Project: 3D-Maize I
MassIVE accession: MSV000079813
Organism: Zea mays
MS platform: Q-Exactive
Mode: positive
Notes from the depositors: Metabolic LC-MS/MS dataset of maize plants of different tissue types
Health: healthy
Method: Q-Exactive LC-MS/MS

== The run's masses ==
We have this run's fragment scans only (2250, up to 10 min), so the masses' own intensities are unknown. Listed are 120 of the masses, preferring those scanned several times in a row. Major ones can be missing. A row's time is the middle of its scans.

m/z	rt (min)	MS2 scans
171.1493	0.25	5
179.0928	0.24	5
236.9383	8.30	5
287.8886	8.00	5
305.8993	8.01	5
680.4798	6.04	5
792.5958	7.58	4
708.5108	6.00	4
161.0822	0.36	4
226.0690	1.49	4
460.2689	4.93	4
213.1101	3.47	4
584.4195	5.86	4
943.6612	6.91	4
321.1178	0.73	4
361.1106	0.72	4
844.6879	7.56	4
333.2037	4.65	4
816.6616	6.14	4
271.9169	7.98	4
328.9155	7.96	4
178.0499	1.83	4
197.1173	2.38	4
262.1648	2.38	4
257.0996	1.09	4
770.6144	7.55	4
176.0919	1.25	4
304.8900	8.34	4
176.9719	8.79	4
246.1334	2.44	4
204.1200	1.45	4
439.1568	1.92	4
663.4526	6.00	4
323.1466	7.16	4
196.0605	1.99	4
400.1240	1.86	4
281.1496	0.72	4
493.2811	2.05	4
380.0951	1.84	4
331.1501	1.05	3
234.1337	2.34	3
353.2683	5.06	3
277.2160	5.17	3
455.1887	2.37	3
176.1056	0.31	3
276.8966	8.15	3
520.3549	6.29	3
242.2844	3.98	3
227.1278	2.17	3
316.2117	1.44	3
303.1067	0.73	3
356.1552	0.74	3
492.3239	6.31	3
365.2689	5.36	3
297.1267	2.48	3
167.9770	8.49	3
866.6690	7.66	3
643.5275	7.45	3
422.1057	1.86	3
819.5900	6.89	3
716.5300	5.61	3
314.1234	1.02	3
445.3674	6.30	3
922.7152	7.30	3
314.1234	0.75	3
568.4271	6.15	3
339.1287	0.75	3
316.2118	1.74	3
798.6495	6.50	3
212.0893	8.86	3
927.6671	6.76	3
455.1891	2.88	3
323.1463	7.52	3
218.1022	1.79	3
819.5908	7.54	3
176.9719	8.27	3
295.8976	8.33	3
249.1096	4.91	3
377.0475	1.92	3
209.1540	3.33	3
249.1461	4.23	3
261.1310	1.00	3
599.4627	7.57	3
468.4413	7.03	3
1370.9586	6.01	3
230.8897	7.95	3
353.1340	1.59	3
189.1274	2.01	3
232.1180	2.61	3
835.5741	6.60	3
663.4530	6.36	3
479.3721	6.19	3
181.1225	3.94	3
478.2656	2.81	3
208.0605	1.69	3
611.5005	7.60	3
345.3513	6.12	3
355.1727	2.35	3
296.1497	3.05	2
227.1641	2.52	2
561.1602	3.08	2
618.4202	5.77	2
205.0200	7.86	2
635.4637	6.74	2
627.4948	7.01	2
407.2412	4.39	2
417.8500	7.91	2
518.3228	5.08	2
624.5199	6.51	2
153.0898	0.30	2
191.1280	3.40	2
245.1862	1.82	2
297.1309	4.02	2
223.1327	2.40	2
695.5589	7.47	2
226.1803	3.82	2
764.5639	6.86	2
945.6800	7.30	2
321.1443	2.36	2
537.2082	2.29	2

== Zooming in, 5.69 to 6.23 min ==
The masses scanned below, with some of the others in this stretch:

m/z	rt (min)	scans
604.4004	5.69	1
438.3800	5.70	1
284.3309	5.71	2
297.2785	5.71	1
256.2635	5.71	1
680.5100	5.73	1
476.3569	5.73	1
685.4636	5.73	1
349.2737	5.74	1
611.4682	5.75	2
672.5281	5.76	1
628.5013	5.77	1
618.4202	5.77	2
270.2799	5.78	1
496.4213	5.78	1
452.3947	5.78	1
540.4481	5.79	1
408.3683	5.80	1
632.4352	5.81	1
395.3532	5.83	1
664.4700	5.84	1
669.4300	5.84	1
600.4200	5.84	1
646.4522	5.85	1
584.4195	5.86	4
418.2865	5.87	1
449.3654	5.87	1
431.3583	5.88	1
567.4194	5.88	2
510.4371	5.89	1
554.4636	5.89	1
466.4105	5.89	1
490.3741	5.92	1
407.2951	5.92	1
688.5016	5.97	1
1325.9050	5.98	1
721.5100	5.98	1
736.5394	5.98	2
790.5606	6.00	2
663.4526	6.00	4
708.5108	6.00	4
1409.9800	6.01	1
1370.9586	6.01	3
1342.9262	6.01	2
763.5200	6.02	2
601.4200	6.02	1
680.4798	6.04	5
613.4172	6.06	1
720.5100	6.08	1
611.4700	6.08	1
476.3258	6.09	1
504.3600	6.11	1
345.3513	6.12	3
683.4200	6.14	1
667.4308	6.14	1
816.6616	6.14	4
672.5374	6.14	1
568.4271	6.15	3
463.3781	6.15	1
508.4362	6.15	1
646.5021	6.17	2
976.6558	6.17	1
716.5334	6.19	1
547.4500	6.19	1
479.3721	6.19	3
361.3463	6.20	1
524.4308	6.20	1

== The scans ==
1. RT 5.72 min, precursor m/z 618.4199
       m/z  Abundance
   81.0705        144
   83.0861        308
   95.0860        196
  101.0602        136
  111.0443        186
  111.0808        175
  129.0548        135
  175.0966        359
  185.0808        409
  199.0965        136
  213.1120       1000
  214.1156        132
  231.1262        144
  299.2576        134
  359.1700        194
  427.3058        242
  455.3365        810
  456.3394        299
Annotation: Best ion formula, uncertain: C32H60NO10+. This scan alone may not settle the call. Confidence 0.61.
Peak assignments: m/z 455.3365 C26H47O6+; m/z 427.3058 C24H43O6+; m/z 359.1700 C17H27O8+; m/z 299.2576 C18H35O3+; m/z 231.1262 C14H17NO2+•; m/z 213.1120 C11H17O4+; m/z 199.0965 C10H15O4+; m/z 185.0808 C9H13O4+; m/z 175.0966 C8H15O4+; m/z 129.0548 C6H9O3+; m/z 111.0808 C7H11O+; m/z 111.0443 C6H7O2+; m/z 101.0602 C5H9O2+; m/z 95.0860 C7H11+; m/z 83.0861 C6H11+; m/z 81.0705 C6H9+
Candidates for C32H56O10 [M+NH4]+, with the chance of each: CCCCCCCCCc1ccc(OCCOCCOCCOCCOCCOCCOCCOCCC(=O)O)cc1: 0.20; none of these: 0.80

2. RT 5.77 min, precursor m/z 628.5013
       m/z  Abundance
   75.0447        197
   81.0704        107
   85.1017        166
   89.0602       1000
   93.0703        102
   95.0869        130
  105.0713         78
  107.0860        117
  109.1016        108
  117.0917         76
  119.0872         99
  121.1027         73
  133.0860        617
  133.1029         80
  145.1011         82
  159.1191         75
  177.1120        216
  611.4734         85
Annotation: [M+NH4]+ of C32H66O10; a weak lead is CCCCCCCCCCCCCCOCCOCCOCCOCCOCCOCCOCCOCCOCCO or something close to it. Confidence 0.62.
Peak assignments: m/z 611.4734 C32H67O10+ (NH3 lost); m/z 177.1120 C8H17O4+; m/z 145.1011 C11H13+; m/z 133.0860 C6H13O3+; m/z 117.0917 C6H13O2+; m/z 109.1016 C8H13+; m/z 107.0860 C8H11+; m/z 93.0703 C7H9+; m/z 89.0602 C4H9O2+; m/z 85.1017 C6H13+; m/z 81.0704 C6H9+; m/z 75.0447 C3H7O2+

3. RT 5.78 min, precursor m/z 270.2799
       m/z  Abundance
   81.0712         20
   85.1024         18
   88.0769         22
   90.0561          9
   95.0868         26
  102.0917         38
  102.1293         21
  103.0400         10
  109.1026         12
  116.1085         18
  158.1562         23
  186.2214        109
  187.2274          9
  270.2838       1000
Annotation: By mass alone: 102.0917 C5H12NO+. Tentative formulas, best first: C17H36NO+, score 0.19. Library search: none.

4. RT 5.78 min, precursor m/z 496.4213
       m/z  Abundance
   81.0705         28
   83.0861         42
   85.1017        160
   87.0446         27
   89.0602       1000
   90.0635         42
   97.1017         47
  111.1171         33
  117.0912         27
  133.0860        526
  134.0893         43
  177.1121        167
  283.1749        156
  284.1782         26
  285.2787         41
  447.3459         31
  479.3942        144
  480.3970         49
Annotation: [M+NH4]+ of C26H54O7; a weak lead is 3,6,9,12,15,18-Hexaoxadotriacontan-1-ol, CCCCCCCCCCCCCCOCCOCCOCCOCCOCCOCCO or something close to it. Confidence 0.58. Likely class: Organooxygen compounds.
Peak assignments: m/z 479.3942 C26H55O7+ (NH3 lost); m/z 283.1749 C12H27O7+; m/z 97.1017 C7H13+; m/z 85.1017 C6H13+; m/z 83.0861 C6H11+

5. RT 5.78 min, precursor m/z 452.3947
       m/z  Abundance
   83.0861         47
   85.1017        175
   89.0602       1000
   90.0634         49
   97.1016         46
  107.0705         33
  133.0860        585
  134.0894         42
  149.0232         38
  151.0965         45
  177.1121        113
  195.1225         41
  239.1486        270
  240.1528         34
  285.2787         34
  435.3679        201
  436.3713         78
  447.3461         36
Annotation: [M+NH4]+ of C24H50O6; a weak lead is CCCCCCCCCCCCCCOCCOCCOCCOCCOCCO or something close to it. Confidence 0.55. Likely class: Organooxygen compounds.
Peak assignments: m/z 435.3679 C24H51O6+ (NH3 lost); m/z 239.1486 C10H23O6+; m/z 195.1225 C8H19O5+; m/z 151.0965 C6H15O4+; m/z 97.1016 C7H13+; m/z 85.1017 C6H13+; m/z 83.0861 C6H11+

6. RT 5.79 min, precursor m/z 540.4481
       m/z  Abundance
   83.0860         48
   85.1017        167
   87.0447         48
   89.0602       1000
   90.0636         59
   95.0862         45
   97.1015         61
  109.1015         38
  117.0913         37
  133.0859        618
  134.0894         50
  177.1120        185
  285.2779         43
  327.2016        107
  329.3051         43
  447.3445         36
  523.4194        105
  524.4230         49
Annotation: [M+NH4]+ of C28H58O8; a weak lead is CCCCCCCCCCCCCCOCCOCCOCCOCCOCCOCCOCCO or something close to it. Confidence 0.52.
Peak assignments: m/z 523.4194 C28H59O8+ (NH3 lost); m/z 327.2016 C14H31O8+; m/z 97.1015 C7H13+; m/z 95.0862 C7H11+; m/z 87.0447 C4H7O2+; m/z 85.1017 C6H13+; m/z 83.0860 C6H11+

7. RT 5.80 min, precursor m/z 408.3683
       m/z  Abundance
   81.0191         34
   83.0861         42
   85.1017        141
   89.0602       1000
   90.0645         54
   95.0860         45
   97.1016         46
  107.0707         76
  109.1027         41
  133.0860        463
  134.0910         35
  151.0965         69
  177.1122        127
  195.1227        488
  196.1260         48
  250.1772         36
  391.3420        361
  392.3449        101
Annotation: [M+NH4]+ of C22H46O5; a weak lead is 2-[2-[2-(2-tetradecoxyethoxy)ethoxy]ethoxy]ethanol, CCCCCCCCCCCCCCOCCOCCOCCOCCO or something close to it. Confidence 0.69.
Peak assignments: m/z 391.3420 C22H47O5+ (NH3 lost); m/z 195.1227 C8H19O5+; m/z 151.0965 C6H15O4+; m/z 107.0707 C4H11O3+; m/z 97.1016 C7H13+; m/z 95.0860 C7H11+; m/z 85.1017 C6H13+; m/z 83.0861 C6H11+

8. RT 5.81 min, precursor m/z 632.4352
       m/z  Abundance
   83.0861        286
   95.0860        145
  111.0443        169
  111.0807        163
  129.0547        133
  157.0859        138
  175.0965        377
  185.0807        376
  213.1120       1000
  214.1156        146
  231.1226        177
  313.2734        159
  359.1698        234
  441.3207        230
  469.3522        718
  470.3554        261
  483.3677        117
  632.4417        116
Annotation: Best ion formula, uncertain: C33H62NO10+. Confidence 0.56.
Peak assignments: m/z 632.4417 C33H62NO10+ precursor; m/z 483.3677 C28H51O6+; m/z 469.3522 C27H49O6+; m/z 441.3207 C25H45O6+; m/z 359.1698 C17H27O8+; m/z 313.2734 C19H37O3+; m/z 231.1226 C11H19O5+; m/z 213.1120 C11H17O4+; m/z 185.0807 C9H13O4+; m/z 175.0965 C8H15O4+; m/z 157.0859 C8H13O3+; m/z 129.0547 C6H9O3+; m/z 111.0807 C7H11O+; m/z 111.0443 C6H7O2+; m/z 95.0860 C7H11+; m/z 83.0861 C6H11+

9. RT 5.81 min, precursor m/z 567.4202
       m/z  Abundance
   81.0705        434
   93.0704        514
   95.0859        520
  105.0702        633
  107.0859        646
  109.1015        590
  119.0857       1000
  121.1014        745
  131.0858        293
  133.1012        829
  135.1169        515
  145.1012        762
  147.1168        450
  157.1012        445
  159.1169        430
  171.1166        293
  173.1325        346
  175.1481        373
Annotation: Likely formula C40H54O2 ([M+H]+, ion C40H55O2+). Confidence 0.85. Likely class: Prenol lipids.
Peak assignments: m/z 175.1481 C13H19+; m/z 173.1325 C13H17+; m/z 171.1166 C13H15+; m/z 159.1169 C12H15+; m/z 157.1012 C12H13+; m/z 147.1168 C11H15+; m/z 145.1012 C11H13+; m/z 135.1169 C10H15+; m/z 133.1012 C10H13+; m/z 131.0858 C10H11+; m/z 121.1014 C9H13+; m/z 119.0857 C9H11+; m/z 109.1015 C8H13+; m/z 107.0859 C8H11+; m/z 105.0702 C8H9+; m/z 95.0859 C7H11+; m/z 93.0704 C7H9+; m/z 81.0705 C6H9+
Candidates for C40H54O2 [M+H]+, with the chance of each: Diatoxanthin, CC(C#CC1=C(C)CC(O)CC1(C)C)=CC=CC(C)=CC=CC=C(C)C=CC=C(C)C=CC1=C(C)CC(O)CC1(C)C: 0.11; none of these: 0.89

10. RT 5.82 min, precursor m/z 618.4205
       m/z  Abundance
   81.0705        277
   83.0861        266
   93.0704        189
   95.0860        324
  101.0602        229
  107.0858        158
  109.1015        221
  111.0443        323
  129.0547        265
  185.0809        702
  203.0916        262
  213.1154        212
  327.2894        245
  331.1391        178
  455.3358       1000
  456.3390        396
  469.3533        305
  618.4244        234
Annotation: Best ion formula, uncertain: C32H60NO10+. Confidence 0.51.
Peak assignments: m/z 618.4244 C32H60NO10+ precursor; m/z 469.3533 C27H49O6+; m/z 455.3358 C26H47O6+; m/z 331.1391 C15H23O8+; m/z 327.2894 C20H39O3+; m/z 213.1154 C14H15NO+•; m/z 203.0916 C9H15O5+; m/z 185.0809 C9H13O4+; m/z 129.0547 C6H9O3+; m/z 111.0443 C6H7O2+; m/z 109.1015 C8H13+; m/z 107.0858 C8H11+; m/z 101.0602 C5H9O2+; m/z 95.0860 C7H11+; m/z 93.0704 C7H9+; m/z 83.0861 C6H11+; m/z 81.0705 C6H9+

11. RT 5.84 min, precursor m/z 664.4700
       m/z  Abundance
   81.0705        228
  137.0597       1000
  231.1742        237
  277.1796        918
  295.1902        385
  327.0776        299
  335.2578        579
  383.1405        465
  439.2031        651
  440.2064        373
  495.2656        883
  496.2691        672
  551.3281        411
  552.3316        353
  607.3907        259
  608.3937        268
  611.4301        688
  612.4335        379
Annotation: By mass alone: 81.0705 C6H9+. No confident formula. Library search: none.

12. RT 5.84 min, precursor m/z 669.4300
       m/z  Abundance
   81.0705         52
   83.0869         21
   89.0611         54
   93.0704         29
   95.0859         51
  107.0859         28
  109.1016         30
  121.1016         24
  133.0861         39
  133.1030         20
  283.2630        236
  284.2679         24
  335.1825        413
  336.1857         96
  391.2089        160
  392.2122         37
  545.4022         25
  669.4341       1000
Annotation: Likely formula C38H62O8 ([M+Na]+, ion C38H62NaO8+). Another ion of the same compound would help confirm this. Confidence 0.70.
Peak assignments: m/z 669.4341 C38H62NaO8+ precursor; m/z 391.2089 C20H32NaO6+; m/z 335.1825 C17H28NaO5+; m/z 283.2630 C18H35O2+; m/z 121.1016 C9H13+; m/z 109.1016 C8H13+; m/z 107.0859 C8H11+; m/z 95.0859 C7H11+; m/z 93.0704 C7H9+; m/z 81.0705 C6H9+

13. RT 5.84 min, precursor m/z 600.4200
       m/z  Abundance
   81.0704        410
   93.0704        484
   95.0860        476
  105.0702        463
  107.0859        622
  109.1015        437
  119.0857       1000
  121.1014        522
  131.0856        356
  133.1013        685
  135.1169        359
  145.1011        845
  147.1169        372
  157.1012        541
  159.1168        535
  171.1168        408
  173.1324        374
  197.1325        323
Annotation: By mass alone: 173.1324 C13H17+, 171.1168 C13H15+, 159.1168 C12H15+, 157.1012 C12H13+, 147.1169 C11H15+, 145.1011 C11H13+, 135.1169 C10H15+, 133.1013 C10H13+, 131.0856 C10H11+, 121.1014 C9H13+, 119.0857 C9H11+, 109.1015 C8H13+, 107.0859 C8H11+, 105.0702 C8H9+, 95.0860 C7H11+, 93.0704 C7H9+, 81.0704 C6H9+. Tentative formulas, best first: C43H54NO+, score 0.33. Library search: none.

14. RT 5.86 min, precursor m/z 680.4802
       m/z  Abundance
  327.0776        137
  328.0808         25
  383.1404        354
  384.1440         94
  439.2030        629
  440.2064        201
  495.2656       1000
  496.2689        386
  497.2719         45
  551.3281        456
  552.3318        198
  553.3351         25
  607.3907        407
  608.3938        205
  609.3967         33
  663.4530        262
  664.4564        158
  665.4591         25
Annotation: Likely Tris(2,4-di-tert-butylphenyl)phosphate, CC(C)(C)c1ccc(OP(=O)(Oc2ccc(C(C)(C)C)cc2C(C)(C)C)Oc2ccc(C(C)(C)C)cc2C(C)(C)C)c(C(C)(C)C)c1 (C42H63O4P, [M+NH4]+). Confidence 0.86.
Peak assignments: m/z 663.4530 C42H64O4P+ (NH3 lost); m/z 607.3907 C38H56O4P+ (C4H11N lost); m/z 551.3281 C34H48O4P+; m/z 495.2656 C30H40O4P+; m/z 439.2030 C26H32O4P+; m/z 383.1404 C22H24O4P+; m/z 327.0776 C18H16O4P+
Candidates for C42H63O4P [M+NH4]+, with the chance of each: Tris(2,4-di-tert-butylphenyl)phosphate, CC(C)(C)c1ccc(OP(=O)(Oc2ccc(C(C)(C)C)cc2C(C)(C)C)Oc2ccc(C(C)(C)C)cc2C(C)(C)C)c(C(C)(C)C)c1: 0.86; none of these: 0.14

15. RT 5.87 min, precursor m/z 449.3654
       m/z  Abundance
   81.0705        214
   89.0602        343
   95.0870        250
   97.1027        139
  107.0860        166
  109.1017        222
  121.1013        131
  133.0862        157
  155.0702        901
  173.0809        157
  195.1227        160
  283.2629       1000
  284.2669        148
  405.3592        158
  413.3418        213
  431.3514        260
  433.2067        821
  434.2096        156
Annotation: By mass alone: 133.0862 C6H13O3+, 121.1013 C9H13+, 109.1017 C8H13+, 107.0860 C8H11+, 89.0602 C4H9O2+, 81.0705 C6H9+. No confident formula. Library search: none.

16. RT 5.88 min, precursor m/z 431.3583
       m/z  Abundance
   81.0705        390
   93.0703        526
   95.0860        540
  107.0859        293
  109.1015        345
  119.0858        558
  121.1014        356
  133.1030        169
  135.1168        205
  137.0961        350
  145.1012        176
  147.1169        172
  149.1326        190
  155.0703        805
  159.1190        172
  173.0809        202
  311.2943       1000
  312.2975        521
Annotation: By mass alone: 149.1326 C11H17+, 147.1169 C11H15+, 145.1012 C11H13+, 135.1168 C10H15+, 121.1014 C9H13+, 119.0858 C9H11+, 109.1015 C8H13+, 107.0859 C8H11+, 95.0860 C7H11+, 93.0703 C7H9+, 81.0705 C6H9+. No confident formula. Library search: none.

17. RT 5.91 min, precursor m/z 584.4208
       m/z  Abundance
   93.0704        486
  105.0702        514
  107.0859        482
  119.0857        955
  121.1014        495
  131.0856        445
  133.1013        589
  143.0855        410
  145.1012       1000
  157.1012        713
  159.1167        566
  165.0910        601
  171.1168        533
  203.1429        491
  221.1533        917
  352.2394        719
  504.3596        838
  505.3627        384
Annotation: By mass alone: 171.1168 C13H15+, 159.1167 C12H15+, 157.1012 C12H13+, 145.1012 C11H13+, 143.0855 C11H11+, 133.1013 C10H13+, 131.0856 C10H11+, 121.1014 C9H13+, 119.0857 C9H11+, 107.0859 C8H11+, 105.0702 C8H9+, 93.0704 C7H9+. No confident formula. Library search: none.

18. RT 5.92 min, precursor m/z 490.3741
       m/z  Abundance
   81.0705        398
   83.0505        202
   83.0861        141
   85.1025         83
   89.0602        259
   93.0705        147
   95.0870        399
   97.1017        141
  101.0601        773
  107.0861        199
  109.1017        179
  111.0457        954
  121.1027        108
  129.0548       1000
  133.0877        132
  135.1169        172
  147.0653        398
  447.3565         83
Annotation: Best ion formula, uncertain: C26H52NO7+. Confidence 0.57.
Peak assignments: m/z 147.0653 C6H11O4+; m/z 135.1169 C10H15+; m/z 129.0548 C6H9O3+; m/z 109.1017 C8H13+; m/z 107.0861 C8H11+; m/z 101.0601 C5H9O2+; m/z 97.1017 C7H13+; m/z 93.0705 C7H9+; m/z 83.0861 C6H11+; m/z 81.0705 C6H9+

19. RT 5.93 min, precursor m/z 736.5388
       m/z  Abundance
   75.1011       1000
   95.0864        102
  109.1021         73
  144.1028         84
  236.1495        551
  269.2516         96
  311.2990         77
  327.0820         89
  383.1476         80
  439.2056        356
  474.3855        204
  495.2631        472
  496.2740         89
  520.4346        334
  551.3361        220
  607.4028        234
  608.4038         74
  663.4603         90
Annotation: By mass alone: 144.1028 C7H14NO2+, 109.1021 C8H13+, 95.0864 C7H11+. No confident formula. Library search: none.

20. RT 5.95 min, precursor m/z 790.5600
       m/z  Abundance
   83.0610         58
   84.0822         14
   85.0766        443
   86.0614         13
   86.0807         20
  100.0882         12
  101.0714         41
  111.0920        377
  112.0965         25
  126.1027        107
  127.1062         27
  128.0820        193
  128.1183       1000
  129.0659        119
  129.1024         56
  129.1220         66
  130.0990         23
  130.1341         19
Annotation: Best ion formula, uncertain: C42H81NO10P+. This scan alone may not settle the call.

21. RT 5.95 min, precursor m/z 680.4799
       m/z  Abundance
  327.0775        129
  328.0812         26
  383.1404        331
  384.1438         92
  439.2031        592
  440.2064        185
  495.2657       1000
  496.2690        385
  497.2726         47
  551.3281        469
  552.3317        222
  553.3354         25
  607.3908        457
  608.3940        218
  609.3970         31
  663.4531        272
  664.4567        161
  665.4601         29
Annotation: Likely Tris(2,4-di-tert-butylphenyl)phosphate, CC(C)(C)c1ccc(OP(=O)(Oc2ccc(C(C)(C)C)cc2C(C)(C)C)Oc2ccc(C(C)(C)C)cc2C(C)(C)C)c(C(C)(C)C)c1 (C42H63O4P, [M+NH4]+). Confidence 0.86.
Peak assignments: m/z 663.4531 C42H64O4P+ (NH3 lost); m/z 607.3908 C38H56O4P+ (C4H11N lost); m/z 551.3281 C34H48O4P+; m/z 495.2657 C30H40O4P+; m/z 439.2031 C26H32O4P+; m/z 383.1404 C22H24O4P+; m/z 327.0775 C18H16O4P+
Candidates for C42H63O4P [M+NH4]+, with the chance of each: Tris(2,4-di-tert-butylphenyl)phosphate, CC(C)(C)c1ccc(OP(=O)(Oc2ccc(C(C)(C)C)cc2C(C)(C)C)Oc2ccc(C(C)(C)C)cc2C(C)(C)C)c(C(C)(C)C)c1: 0.86; none of these: 0.14

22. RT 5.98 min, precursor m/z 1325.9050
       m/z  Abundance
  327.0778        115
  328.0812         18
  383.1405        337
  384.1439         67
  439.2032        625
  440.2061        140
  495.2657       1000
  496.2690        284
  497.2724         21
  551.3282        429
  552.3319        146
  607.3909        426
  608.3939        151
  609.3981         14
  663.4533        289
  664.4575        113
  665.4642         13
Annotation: Likely Tris(2,4-di-tert-butylphenyl)phosphate, CC(C)(C)c1ccc(OP(=O)(Oc2ccc(C(C)(C)C)cc2C(C)(C)C)Oc2ccc(C(C)(C)C)cc2C(C)(C)C)c(C(C)(C)C)c1 (C42H63O4P, [2M+H]+). Another ion of the same compound would help confirm this. Confidence 0.70.

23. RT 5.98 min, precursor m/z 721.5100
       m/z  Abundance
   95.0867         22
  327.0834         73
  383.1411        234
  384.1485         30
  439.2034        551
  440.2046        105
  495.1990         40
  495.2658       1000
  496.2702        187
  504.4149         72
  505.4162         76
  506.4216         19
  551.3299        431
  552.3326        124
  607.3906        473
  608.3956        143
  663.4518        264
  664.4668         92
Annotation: Best ion formula, uncertain: C44H70N2O4P+. Another ion of the same compound would help confirm this. Confidence 0.61.
Peak assignments: m/z 607.3906 C38H56O4P+; m/z 551.3299 C34H48O4P+; m/z 495.2658 C30H40O4P+; m/z 439.2034 C26H32O4P+

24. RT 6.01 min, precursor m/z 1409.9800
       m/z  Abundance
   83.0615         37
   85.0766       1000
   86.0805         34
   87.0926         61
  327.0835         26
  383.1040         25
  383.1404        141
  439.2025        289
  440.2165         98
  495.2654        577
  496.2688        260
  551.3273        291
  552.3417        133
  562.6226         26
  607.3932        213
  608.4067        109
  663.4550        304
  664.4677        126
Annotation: By mass alone: 87.0926 C4H11N2+, 85.0766 C4H9N2+. No confident formula. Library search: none.

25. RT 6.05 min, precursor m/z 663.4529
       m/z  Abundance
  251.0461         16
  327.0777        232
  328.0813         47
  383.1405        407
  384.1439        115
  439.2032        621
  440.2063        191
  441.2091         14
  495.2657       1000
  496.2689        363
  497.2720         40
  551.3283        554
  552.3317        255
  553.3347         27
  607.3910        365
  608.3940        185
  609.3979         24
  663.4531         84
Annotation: Comes out with scan 14, and the two masses fit one molecule, C42H63O4P, as [M+NH4]+ there and [M+H]+ here. Tris(2,4-di-tert-butylphenyl)phosphate, C42H63O4P, [M+H]+, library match (level 2). SMILES CC(C)(C)c1ccc(OP(=O)(Oc2ccc(C(C)(C)C)cc2C(C)(C)C)Oc2ccc(C(C)(C)C)cc2C(C)(C)C)c(C(C)(C)C)c1.
Peak assignments: m/z 663.4531 C42H64O4P+ precursor; m/z 607.3910 C38H56O4P+ (C4H8 lost); m/z 551.3283 C34H48O4P+; m/z 495.2657 C30H40O4P+; m/z 439.2032 C26H32O4P+; m/z 383.1405 C22H24O4P+; m/z 327.0777 C18H16O4P+

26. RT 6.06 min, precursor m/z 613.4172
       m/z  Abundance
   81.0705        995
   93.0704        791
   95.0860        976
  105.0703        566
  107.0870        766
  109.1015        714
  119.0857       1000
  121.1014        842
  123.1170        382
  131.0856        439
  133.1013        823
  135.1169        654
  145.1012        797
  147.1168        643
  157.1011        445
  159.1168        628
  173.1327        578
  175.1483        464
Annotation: By mass alone: 173.1327 C13H17+, 159.1168 C12H15+, 157.1011 C12H13+, 147.1168 C11H15+, 145.1012 C11H13+, 135.1169 C10H15+, 133.1013 C10H13+, 131.0856 C10H11+, 121.1014 C9H13+, 119.0857 C9H11+, 109.1015 C8H13+, 105.0703 C8H9+, 95.0860 C7H11+, 93.0704 C7H9+, 81.0705 C6H9+. Tentative formulas, best first: C30H61O12+, score 0.26; C31H57N4O8+, score 0.11. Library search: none.

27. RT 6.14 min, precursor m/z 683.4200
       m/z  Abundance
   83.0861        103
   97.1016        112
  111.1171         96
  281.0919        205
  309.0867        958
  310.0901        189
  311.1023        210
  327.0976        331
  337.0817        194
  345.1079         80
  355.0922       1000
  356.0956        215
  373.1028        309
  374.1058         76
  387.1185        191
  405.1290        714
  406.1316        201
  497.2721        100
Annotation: By mass alone: 111.1171 C8H15+, 97.1016 C7H13+, 83.0861 C6H11+. No confident formula. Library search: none.

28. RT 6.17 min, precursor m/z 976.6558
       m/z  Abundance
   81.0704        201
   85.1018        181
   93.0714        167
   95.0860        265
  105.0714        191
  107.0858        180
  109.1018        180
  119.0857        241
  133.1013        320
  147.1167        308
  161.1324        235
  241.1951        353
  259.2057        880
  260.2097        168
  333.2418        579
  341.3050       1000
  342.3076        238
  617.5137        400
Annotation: By mass alone: 161.1324 C12H17+, 147.1167 C11H15+, 133.1013 C10H13+, 119.0857 C9H11+, 109.1018 C8H13+, 107.0858 C8H11+, 95.0860 C7H11+, 85.1018 C6H13+, 81.0704 C6H9+. No confident formula. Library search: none.

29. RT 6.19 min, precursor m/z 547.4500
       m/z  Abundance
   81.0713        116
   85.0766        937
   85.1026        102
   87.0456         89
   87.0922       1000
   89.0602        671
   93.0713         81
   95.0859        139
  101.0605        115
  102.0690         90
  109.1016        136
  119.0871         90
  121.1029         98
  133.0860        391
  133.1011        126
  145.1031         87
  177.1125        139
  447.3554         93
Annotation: By mass alone: 133.1011 C10H13+, 109.1016 C8H13+, 101.0605 C5H9O2+, 95.0859 C7H11+, 89.0602 C4H9O2+, 87.0922 C4H11N2+, 85.0766 C4H9N2+. No confident formula. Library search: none.

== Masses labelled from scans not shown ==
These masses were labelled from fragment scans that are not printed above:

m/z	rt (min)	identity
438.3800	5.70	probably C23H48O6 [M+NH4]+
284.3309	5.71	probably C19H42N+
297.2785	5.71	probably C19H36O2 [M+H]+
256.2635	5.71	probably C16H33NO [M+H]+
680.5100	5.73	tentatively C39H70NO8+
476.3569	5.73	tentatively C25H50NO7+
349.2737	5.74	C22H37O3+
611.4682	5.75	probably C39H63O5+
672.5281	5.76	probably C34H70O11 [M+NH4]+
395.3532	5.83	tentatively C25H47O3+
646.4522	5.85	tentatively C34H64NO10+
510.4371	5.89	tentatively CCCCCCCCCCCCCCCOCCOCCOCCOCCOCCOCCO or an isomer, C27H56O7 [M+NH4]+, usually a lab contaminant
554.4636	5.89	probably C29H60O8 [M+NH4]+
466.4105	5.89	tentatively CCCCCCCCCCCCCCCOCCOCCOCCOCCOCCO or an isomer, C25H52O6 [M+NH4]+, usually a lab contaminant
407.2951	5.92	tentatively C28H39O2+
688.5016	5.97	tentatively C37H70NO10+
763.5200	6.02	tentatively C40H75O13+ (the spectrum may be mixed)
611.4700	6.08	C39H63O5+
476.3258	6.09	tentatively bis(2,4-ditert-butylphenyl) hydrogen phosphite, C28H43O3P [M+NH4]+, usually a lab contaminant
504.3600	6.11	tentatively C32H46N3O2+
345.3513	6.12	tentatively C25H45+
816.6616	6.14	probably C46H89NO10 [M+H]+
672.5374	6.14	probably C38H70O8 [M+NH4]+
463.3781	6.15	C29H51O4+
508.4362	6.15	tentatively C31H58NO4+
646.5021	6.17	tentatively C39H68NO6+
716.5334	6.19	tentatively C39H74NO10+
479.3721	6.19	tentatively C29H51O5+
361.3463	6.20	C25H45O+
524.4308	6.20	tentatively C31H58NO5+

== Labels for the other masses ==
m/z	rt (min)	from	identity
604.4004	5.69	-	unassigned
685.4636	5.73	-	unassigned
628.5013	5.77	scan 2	tentatively CCCCCCCCCCCCCCOCCOCCOCCOCCOCCOCCOCCOCCOCCO or an isomer, C32H66O10 [M+NH4]+, usually a lab contaminant
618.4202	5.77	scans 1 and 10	tentatively C32H60NO10+
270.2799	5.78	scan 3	unassigned
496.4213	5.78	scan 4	tentatively 3,6,9,12,15,18-Hexaoxadotriacontan-1-ol or an isomer, C26H54O7 [M+NH4]+, usually a lab contaminant
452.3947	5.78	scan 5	tentatively CCCCCCCCCCCCCCOCCOCCOCCOCCOCCO or an isomer, C24H50O6 [M+NH4]+, usually a lab contaminant
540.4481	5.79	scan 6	tentatively CCCCCCCCCCCCCCOCCOCCOCCOCCOCCOCCOCCO or an isomer, C28H58O8 [M+NH4]+, usually a lab contaminant
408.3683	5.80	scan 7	tentatively 2-[2-[2-(2-tetradecoxyethoxy)ethoxy]ethoxy]ethanol or an isomer, C22H46O5 [M+NH4]+, usually a lab contaminant
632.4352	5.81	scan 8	tentatively C33H62NO10+
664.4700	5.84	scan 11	unassigned
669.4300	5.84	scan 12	probably C38H62O8 [M+Na]+
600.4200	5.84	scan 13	unassigned
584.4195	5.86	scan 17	unassigned
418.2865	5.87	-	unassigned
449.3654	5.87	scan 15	unassigned
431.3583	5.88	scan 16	unassigned
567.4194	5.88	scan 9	probably C40H54O2 [M+H]+
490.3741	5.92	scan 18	tentatively C26H52NO7+
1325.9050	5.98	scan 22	likely Tris(2,4-di-tert-butylphenyl)phosphate, C42H63O4P [2M+H]+, usually a lab contaminant
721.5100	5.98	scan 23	tentatively C44H70N2O4P+
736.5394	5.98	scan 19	unassigned
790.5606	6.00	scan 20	tentatively C42H81NO10P+
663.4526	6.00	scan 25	putatively Tris(2,4-di-tert-butylphenyl)phosphate, C42H63O4P [M+H]+, usually a lab contaminant
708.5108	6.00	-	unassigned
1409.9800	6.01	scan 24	unassigned
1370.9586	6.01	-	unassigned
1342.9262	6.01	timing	probably [2M+NH4]+ of the molecule that gives 663.4526 (putatively Tris(2,4-di-tert-butylphenyl)phosphate), usually a lab contaminant
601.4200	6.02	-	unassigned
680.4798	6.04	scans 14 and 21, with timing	probably [M+NH4]+ of the molecule that gives 663.4526 (putatively Tris(2,4-di-tert-butylphenyl)phosphate), usually a lab contaminant
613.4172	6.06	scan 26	unassigned
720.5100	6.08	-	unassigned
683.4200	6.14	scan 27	unassigned
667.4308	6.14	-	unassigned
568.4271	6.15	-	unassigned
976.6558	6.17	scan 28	unassigned
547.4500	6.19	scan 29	unassigned

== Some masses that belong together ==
- At 6.00 min, 3 masses probably come from one molecule, putatively Tris(2,4-di-tert-butylphenyl)phosphate (C42H63O4P), usually a lab contaminant: 663.4526 [M+H]+, 680.4798 [M+NH4]+ and 1342.9262 [2M+NH4]+.